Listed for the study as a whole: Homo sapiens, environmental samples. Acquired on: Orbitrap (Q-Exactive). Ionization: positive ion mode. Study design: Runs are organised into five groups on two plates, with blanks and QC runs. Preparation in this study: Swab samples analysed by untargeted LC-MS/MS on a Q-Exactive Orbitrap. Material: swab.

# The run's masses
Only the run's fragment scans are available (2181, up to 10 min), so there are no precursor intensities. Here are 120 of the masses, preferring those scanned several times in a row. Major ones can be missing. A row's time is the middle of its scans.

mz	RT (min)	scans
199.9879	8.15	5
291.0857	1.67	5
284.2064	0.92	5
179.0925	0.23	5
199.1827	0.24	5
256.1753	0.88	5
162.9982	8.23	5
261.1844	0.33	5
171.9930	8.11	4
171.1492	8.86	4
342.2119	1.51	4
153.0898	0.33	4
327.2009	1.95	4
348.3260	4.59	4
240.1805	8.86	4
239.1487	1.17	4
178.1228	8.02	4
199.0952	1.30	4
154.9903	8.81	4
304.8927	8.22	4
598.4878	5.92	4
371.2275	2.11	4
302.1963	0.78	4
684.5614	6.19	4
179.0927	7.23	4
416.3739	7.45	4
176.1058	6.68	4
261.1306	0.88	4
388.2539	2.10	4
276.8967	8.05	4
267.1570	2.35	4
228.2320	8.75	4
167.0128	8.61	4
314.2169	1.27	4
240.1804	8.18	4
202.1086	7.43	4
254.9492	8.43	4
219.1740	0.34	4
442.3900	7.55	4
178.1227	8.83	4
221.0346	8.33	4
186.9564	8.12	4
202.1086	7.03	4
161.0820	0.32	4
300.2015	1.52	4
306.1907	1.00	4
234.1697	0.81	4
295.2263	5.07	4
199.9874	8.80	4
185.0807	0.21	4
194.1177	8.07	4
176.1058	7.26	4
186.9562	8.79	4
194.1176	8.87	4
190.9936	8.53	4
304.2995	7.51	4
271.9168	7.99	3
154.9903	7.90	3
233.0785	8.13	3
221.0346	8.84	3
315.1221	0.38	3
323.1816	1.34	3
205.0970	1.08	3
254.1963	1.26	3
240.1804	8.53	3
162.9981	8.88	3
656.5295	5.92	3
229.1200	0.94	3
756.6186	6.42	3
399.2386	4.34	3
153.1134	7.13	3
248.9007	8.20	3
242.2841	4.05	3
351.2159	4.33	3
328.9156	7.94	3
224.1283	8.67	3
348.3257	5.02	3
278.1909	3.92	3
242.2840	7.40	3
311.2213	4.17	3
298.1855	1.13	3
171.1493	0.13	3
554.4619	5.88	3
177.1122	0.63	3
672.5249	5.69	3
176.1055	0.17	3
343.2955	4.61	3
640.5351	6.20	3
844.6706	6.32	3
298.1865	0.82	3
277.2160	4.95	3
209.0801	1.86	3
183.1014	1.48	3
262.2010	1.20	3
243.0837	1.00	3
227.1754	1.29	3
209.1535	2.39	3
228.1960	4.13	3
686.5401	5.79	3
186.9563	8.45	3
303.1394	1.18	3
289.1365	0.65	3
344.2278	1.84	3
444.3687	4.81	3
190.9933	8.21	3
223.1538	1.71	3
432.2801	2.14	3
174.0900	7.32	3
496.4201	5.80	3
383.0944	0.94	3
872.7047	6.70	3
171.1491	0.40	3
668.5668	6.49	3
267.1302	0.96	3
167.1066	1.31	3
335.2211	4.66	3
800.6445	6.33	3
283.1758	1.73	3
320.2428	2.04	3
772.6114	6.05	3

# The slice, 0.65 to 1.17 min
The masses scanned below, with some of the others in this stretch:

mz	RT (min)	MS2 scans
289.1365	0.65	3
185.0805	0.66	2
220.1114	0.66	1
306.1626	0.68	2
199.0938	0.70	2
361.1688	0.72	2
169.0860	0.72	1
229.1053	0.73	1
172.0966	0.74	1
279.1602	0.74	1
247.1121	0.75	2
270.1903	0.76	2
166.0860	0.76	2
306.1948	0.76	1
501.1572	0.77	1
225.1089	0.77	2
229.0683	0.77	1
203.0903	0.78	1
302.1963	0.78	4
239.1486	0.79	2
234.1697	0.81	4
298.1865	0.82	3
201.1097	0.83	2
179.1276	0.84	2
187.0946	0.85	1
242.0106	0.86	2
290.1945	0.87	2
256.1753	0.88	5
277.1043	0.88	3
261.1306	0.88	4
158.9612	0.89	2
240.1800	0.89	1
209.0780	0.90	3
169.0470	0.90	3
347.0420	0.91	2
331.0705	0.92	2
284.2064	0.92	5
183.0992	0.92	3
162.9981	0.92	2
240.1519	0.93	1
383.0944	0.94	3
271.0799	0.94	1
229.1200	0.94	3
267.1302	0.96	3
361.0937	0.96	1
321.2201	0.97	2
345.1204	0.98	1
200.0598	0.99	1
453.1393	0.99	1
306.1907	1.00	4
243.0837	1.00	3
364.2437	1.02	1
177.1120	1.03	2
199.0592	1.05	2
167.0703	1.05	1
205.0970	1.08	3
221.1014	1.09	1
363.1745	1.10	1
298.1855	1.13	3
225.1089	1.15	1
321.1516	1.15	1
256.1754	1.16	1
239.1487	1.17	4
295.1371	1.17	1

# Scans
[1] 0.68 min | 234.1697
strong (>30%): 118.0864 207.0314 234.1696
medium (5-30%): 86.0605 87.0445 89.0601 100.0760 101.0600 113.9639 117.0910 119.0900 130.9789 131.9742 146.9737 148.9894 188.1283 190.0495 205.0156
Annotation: Ion formula probably C11H24NO4+. Estimated probability 0.78.
Annotated peaks:
- 234.1696: C11H24NO4+ precursor
- 188.1283: C9H18NO3+ loss of C2H6O
- 118.0864: C5H12NO2+
- 117.0910: C6H13O2+
- 101.0600: C5H9O2+
- 100.0760: C5H10NO+
- 89.0601: C4H9O2+
- 87.0445: C4H7O2+
- 86.0605: C4H8NO+

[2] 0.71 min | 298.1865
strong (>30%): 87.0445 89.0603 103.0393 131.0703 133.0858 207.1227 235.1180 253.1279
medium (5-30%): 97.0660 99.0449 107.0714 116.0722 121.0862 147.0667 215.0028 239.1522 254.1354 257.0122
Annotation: Ion formula probably C12H28NO7+. Estimated probability 0.59.
Annotated peaks:
- 253.1279: C10H21O7+ loss of C2H7N
- 235.1180: C10H19O6+
- 207.1227: C9H19O5+ loss of C3H9NO2
- 131.0703: C6H11O3+
- 121.0862: C5H13O3+
- 107.0714: C4H11O3+
- 103.0393: C4H7O3+
- 99.0449: C5H7O2+
- 89.0603: C4H9O2+
- 87.0445: C4H7O2+

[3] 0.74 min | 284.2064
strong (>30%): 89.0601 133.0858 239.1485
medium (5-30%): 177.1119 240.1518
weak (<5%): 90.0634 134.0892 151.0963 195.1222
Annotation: [M+NH4]+ of C12H26O6; best candidate, uncertain: 3,6,9,12,15-Pentaoxaheptadecan-1-ol, CCOCCOCCOCCOCCOCCO. Estimated probability 0.55.
Annotated peaks:
- 239.1485: C10H23O6+ loss of C2H7N
- 151.0963: C6H15O4+
- 89.0601: C4H9O2+
Candidates for C12H26O6 [M+NH4]+, with the chance of each:
- 0.55 3,6,9,12,15-Pentaoxaheptadecan-1-ol, CCOCCOCCOCCOCCOCCO
- 0.45 not listed

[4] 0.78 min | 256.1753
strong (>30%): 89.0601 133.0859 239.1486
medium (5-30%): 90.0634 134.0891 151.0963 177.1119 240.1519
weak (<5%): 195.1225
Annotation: pentaethylene glycol, OCCOCCOCCOCCOCCO; C10H22O6, [M+NH4]+. No standard was run. Estimated probability 0.91. Class: Organooxygen compounds.
Annotated peaks:
- 239.1486: C10H23O6+ loss of NH3
- 195.1225: C8H19O5+ loss of C2H7NO
- 177.1119: C8H17O4+
- 151.0963: C6H15O4+
- 89.0601: C4H9O2+
Candidates for C10H22O6 [M+NH4]+, with the chance of each:
- 0.91 pentaethylene glycol, OCCOCCOCCOCCOCCO
- 0.09 not listed

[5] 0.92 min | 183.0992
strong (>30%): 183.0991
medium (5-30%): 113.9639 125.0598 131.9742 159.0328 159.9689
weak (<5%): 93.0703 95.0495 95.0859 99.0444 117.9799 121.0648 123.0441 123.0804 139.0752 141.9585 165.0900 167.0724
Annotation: Ion formula C6H11N6O+; adduct and structure open.

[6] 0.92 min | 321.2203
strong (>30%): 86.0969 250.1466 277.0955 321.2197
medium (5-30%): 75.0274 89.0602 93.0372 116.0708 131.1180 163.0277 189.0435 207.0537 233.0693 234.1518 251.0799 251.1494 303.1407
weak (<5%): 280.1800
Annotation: By mass alone: 116.0708 C5H10NO2+, 89.0602 C4H9O2+, 86.0969 C5H12N+.

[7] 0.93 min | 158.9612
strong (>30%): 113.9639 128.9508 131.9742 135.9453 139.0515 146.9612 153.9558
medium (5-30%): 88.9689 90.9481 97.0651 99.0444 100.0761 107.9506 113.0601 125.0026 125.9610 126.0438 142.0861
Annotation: Reads as inorganic or metal-containing ion. Estimated probability 0.80.

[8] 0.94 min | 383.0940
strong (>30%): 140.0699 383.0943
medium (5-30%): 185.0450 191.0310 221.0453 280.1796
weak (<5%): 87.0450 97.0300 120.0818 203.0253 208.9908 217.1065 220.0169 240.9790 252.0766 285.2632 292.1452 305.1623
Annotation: Ion formula probably C15H20NaO10+.

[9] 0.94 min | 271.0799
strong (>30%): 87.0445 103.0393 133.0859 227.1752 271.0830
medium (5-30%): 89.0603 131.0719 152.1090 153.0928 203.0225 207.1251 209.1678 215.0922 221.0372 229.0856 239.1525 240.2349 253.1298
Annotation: By mass alone: 103.0393 C4H7O3+, 89.0603 C4H9O2+, 87.0445 C4H7O2+.

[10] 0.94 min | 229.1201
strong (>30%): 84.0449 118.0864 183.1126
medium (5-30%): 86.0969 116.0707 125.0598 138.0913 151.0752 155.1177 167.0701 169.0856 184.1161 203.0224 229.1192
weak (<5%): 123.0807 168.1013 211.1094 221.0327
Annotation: By mass alone: 118.0864 C5H12NO2+, 116.0707 C5H10NO2+, 86.0969 C5H12N+, 84.0449 C4H6NO+.

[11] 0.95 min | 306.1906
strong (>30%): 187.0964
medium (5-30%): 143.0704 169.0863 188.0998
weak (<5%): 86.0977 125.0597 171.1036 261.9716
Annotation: Tentative formulas, best first: C14H28NO6+ 0.46.

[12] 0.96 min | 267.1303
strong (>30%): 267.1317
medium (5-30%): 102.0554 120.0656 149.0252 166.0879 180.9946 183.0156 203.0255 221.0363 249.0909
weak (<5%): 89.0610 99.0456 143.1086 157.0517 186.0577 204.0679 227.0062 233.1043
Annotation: Ion formula probably C11H20N2NaO4+. Another ion of the same compound would help confirm this.

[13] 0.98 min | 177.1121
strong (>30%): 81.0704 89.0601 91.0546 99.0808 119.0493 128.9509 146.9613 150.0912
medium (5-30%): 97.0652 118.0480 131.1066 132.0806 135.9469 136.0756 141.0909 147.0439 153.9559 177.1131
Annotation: Ion formula C8H17O4+; adduct and structure open. Some main peaks are unassigned, so the spectrum may be mixed.

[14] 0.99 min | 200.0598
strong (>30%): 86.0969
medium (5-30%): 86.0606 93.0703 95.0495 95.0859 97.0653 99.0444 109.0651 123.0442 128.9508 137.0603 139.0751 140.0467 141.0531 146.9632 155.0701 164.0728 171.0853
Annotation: By mass alone: 109.0651 C7H9O+, 97.0653 C6H9O+, 95.0859 C7H11+, 95.0495 C6H7O+, 93.0703 C7H9+, 86.0606 C4H8NO+.

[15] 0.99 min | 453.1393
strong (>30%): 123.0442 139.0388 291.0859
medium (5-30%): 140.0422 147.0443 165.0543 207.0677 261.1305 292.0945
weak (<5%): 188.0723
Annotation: Ion C21H25O11+, likely [M+H]+ of C21H24O11; structure open. Estimated probability 0.98.
Annotated peaks:
- 291.0859: C15H15O6+
- 165.0543: C9H9O3+
- 147.0443: C9H7O2+
- 139.0388: C7H7O3+
- 123.0442: C7H7O2+
Candidates for C21H24O11 [M+H]+, with the chance of each:
- 0.50 Catechin 7-O-glucopyranoside, OCC1OC(Oc2cc(O)c3c(c2)OC(c2ccc(O)c(O)c2)C(O)C3)C(O)C(O)C1O
- 0.17 Catechin-5-O-glucoside, OCC1OC(Oc2cc(O)cc3c2CC(O)C(c2ccc(O)c(O)c2)O3)C(O)C(O)C1O
- 0.07 Catechin 4'-O-glucopyranoside, OCC1OC(Oc2ccc(C3Oc4cc(O)cc(O)c4CC3O)cc2O)C(O)C(O)C1O
- 0.05 Catechin 3'-glucoside, OCC1OC(Oc2cc(C3Oc4cc(O)cc(O)c4CC3O)ccc2O)C(O)C(O)C1O
- 0.21 not listed

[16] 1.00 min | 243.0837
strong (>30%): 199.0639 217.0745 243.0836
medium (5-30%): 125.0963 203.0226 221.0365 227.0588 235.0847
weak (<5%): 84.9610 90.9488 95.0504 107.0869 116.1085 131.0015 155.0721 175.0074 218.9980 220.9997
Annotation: Ion formula C9H16NaO6+; adduct and structure open. Another ion of the same compound would help confirm this.

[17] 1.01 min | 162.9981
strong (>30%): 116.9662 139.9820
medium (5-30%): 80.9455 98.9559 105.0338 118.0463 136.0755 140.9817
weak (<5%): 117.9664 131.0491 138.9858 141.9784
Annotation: Reads as inorganic or metal-containing ion. Estimated probability 0.80.

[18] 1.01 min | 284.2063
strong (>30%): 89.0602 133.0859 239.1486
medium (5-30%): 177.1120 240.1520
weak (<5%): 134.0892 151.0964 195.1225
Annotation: [M+NH4]+ of C12H26O6; best candidate, uncertain: 3,6,9,12,15-Pentaoxaheptadecan-1-ol, CCOCCOCCOCCOCCOCCO. Estimated probability 0.55.
Annotated peaks:
- 239.1486: C10H23O6+ loss of C2H7N
- 195.1225: C8H19O5+ loss of C4H11NO
- 151.0964: C6H15O4+
- 89.0602: C4H9O2+
Candidates for C12H26O6 [M+NH4]+, with the chance of each:
- 0.55 3,6,9,12,15-Pentaoxaheptadecan-1-ol, CCOCCOCCOCCOCCOCCO
- 0.45 not listed

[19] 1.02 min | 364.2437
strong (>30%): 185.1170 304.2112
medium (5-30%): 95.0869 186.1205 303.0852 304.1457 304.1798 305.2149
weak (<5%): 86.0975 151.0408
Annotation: Tentative formulas, best first: C16H34N3O6+ 0.09.

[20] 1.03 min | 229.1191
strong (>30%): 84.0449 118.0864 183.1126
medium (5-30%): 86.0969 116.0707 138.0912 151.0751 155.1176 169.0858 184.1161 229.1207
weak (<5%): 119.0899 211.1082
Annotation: Formula C10H16N2O4, ion [M+H]+. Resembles Pyroglutamylvaline (CC(C)C(NC(=O)C1CCC(=O)N1)C(=O)O) but not peak for peak; possibly an isomer.
Annotated peaks:
- 229.1207: C10H17N2O4+ precursor
- 211.1082: C10H15N2O3+ loss of H2O
- 183.1126: C9H15N2O2+ loss of CH2O2
- 155.1176: C8H15N2O+ loss of C2H2O3
- 138.0912: C8H12NO+ loss of C2H5NO3
- 118.0864: C5H12NO2+
- 116.0707: C5H10NO2+
- 86.0969: C5H12N+
- 84.0449: C4H6NO+

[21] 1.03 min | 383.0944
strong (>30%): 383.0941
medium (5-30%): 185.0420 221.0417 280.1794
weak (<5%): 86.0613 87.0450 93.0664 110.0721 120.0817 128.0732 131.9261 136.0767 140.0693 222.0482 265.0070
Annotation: Ion C15H20NaO10+, likely [M+Na]+ of C15H20O10; structure open. Estimated probability 0.88.
Annotated peaks:
- 383.0941: C15H20NaO10+ precursor
- 221.0417: C9H10NaO5+
- 185.0420: C6H10NaO5+
- 87.0450: C4H7O2+

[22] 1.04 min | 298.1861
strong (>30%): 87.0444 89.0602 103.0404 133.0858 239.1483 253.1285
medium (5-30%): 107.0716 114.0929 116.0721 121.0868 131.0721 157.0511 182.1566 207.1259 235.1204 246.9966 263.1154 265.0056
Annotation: Ion formula probably C12H28NO7+. Estimated probability 0.59.
Annotated peaks:
- 253.1285: C10H21O7+ loss of C2H7N
- 239.1483: C10H23O6+ loss of C2H5NO
- 207.1259: C12H17NO2+•
- 121.0868: C5H13O3+
- 89.0602: C4H9O2+
- 87.0444: C4H7O2+

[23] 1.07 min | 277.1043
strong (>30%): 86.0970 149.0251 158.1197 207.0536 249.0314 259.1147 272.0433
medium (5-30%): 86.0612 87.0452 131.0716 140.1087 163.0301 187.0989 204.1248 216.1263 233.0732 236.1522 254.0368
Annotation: This mass peaks at the same time as that of scan 4, and together they fit one molecule, C10H22O6, as [M+NH4]+ there and [M+K]+ here. From this scan alone: By mass alone: 86.0970 C5H12N+.

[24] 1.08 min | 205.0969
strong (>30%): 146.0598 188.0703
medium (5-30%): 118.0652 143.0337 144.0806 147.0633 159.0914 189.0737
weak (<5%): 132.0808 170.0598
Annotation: [M+H]+, C11H12N2O2, c1(CC(N)C(=O)O)c[nH]c2ccccc12, Tryptophan [level 2] The isomer O=C(O)CNCc1c[nH]c2ccccc12 fits about as well.
Annotated peaks:
- 188.0703: C11H10NO2+ loss of NH3
- 170.0598: C11H8NO+ loss of H2O + NH3
- 159.0914: C10H11N2+ loss of CH2O2
- 146.0598: C9H8NO+ loss of C2H5NO
- 144.0806: C10H10N+ loss of CH3NO2
- 132.0808: C9H10N+ loss of C2H3NO2
- 118.0652: C8H8N+ loss of C3H5NO2

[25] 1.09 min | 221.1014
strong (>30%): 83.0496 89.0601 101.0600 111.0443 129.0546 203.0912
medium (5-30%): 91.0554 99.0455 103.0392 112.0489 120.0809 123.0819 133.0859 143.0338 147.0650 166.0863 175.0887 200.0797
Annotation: Formula only (level 4): C9H16O6, [M+H]+.
Annotated peaks:
- 203.0912: C9H15O5+ loss of H2O
- 147.0650: C6H11O4+ loss of C3H6O2
- 143.0338: C6H7O4+
- 129.0546: C6H9O3+ loss of C3H8O3
- 111.0443: C6H7O2+
- 103.0392: C4H7O3+
- 101.0600: C5H9O2+
- 89.0601: C4H9O2+
- 83.0496: C5H7O+

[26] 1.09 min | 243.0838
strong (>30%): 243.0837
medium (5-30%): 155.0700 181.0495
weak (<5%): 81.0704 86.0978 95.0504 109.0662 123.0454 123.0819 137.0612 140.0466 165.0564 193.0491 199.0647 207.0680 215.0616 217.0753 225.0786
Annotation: By mass alone: 81.0704 C6H9+.

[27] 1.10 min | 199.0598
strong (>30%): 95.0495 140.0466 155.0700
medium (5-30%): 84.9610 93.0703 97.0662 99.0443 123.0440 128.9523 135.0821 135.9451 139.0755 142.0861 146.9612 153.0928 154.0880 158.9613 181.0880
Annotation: [M+H]+ of C9H10O5; a weak lead is Syringic acid, COc1cc(C(=O)O)cc(OC)c1O or something close to it. This scan alone may not settle the call. Estimated probability 0.50.
Annotated peaks:
- 155.0700: C8H11O3+ loss of CO2
- 140.0466: C7H8O3+•
- 123.0440: C7H7O2+ loss of C2H4O3
- 99.0443: C5H7O2+
- 95.0495: C6H7O+
- 93.0703: C7H9+
Candidates for C9H10O5 [M+H]+, with the chance of each:
- 0.40 Syringic acid, COc1cc(C(=O)O)cc(OC)c1O
- 0.10 3-Hydroxy-4,5-dimethoxybenzoic acid, COc1cc(C(=O)O)cc(O)c1OC
- 0.50 not listed

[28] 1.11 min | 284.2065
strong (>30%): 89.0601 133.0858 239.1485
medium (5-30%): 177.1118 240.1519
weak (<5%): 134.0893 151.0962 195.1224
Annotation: [M+NH4]+ of C12H26O6; best candidate, uncertain: 3,6,9,12,15-Pentaoxaheptadecan-1-ol, CCOCCOCCOCCOCCOCCO. Estimated probability 0.55.
Annotated peaks:
- 239.1485: C10H23O6+ loss of C2H7N
- 151.0962: C6H15O4+
- 89.0601: C4H9O2+
Candidates for C12H26O6 [M+NH4]+, with the chance of each:
- 0.55 3,6,9,12,15-Pentaoxaheptadecan-1-ol, CCOCCOCCOCCOCCOCCO
- 0.45 not listed

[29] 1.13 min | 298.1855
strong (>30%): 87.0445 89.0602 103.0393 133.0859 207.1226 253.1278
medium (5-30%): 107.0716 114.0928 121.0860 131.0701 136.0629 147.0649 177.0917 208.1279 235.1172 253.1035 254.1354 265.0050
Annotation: Ion C12H28NO7+, likely [M+NH4]+ of C12H24O7; structure open. Estimated probability 0.96. Class: Carboxylic acids and derivatives.
Annotated peaks:
- 253.1278: C10H21O7+ loss of C2H7N
- 235.1172: C10H19O6+
- 207.1226: C9H19O5+ loss of C3H9NO2
- 147.0649: C6H11O4+
- 131.0701: C6H11O3+
- 121.0860: C5H13O3+
- 103.0393: C4H7O3+
- 89.0602: C4H9O2+
- 87.0445: C4H7O2+
Candidates for C12H24O7 [M+NH4]+, with the chance of each:
- 0.48 CCOC(=O)COCCOCCOCCOCCO
- 0.52 not listed

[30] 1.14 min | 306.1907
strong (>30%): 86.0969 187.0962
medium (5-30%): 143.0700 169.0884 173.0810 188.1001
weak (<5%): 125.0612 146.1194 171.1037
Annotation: Tentative formulas, best first: C14H28NO6+ 0.67. Assuming C14H28NO6+: fragments: 187.0962 C9H15O4+, 173.0810 C8H13O4+, 143.0700 C7H11O3+.

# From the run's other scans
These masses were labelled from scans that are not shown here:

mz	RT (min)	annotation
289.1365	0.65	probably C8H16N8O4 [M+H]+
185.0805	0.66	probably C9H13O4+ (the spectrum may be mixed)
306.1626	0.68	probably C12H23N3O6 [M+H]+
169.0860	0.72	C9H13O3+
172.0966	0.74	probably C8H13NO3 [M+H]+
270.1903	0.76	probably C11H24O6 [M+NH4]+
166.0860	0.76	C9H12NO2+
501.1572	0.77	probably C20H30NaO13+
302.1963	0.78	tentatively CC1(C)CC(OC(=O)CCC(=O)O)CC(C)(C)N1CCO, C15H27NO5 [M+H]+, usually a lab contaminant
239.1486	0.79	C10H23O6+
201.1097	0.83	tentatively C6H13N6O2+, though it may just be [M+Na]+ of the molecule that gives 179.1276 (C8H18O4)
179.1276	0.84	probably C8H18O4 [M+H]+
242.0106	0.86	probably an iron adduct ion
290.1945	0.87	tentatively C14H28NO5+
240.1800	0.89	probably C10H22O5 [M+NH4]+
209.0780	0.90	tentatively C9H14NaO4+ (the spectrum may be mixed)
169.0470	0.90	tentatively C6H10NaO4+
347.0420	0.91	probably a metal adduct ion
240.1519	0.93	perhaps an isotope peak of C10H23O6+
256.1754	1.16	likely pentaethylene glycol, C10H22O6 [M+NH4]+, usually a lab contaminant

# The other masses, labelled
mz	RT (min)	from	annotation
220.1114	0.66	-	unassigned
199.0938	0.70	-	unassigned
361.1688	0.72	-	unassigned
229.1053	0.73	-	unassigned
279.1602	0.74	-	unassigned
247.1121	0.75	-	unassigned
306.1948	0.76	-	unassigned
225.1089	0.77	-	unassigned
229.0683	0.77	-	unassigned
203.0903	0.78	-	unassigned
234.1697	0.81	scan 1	tentatively C11H24NO4+
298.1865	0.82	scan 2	tentatively C12H28NO7+
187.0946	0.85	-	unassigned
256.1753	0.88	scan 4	pentaethylene glycol, C10H22O6 [M+NH4]+, usually a lab contaminant
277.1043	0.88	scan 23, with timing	probably [M+K]+ of the molecule that gives 256.1753 (pentaethylene glycol), usually a lab contaminant
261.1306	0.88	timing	probably [M+Na]+ of the molecule that gives 256.1753 (pentaethylene glycol), usually a lab contaminant
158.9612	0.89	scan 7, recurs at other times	probably an inorganic or metal-containing ion (perhaps background, or a peak's tail)
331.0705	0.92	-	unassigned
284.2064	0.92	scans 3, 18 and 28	tentatively 3,6,9,12,15-Pentaoxaheptadecan-1-ol, C12H26O6 [M+NH4]+, usually a lab contaminant
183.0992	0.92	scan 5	probably C6H11N6O+
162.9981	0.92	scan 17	probably an inorganic or metal-containing ion
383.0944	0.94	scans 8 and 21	probably C15H20O10 [M+Na]+
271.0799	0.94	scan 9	unassigned
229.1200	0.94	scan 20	tentatively Pyroglutamylvaline or an isomer, C10H16N2O4 [M+H]+
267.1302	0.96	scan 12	tentatively C11H20N2NaO4+
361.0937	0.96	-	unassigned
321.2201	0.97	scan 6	unassigned
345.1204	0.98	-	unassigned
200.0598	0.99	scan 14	unassigned
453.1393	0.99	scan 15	probably C21H24O11 [M+H]+
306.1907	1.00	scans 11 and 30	unassigned
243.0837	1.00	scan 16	probably C9H16NaO6+
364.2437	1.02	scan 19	unassigned
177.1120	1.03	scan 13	probably C8H17O4+ (the spectrum may be mixed)
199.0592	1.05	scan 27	tentatively Syringic acid or an isomer, C9H10O5 [M+H]+
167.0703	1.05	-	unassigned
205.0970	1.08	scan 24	putatively Tryptophan or an isomer, C11H12N2O2 [M+H]+
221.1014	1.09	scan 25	probably C9H16O6 [M+H]+
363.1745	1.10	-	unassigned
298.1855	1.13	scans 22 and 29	probably C12H24O7 [M+NH4]+
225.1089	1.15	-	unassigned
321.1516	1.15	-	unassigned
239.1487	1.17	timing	probably [M+H]+ of the molecule that gives 256.1754 (likely pentaethylene glycol), usually a lab contaminant
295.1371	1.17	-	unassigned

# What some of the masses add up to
- At 0.88 min, 3 masses probably come from one molecule, pentaethylene glycol (C10H22O6), usually a lab contaminant: 256.1753 [M+NH4]+, 261.1306 [M+Na]+ and 277.1043 [M+K]+.
- At 1.16 min, 2 masses probably come from one molecule, likely pentaethylene glycol (C10H22O6), usually a lab contaminant: 256.1754 [M+NH4]+ and 239.1487 [M+H]+.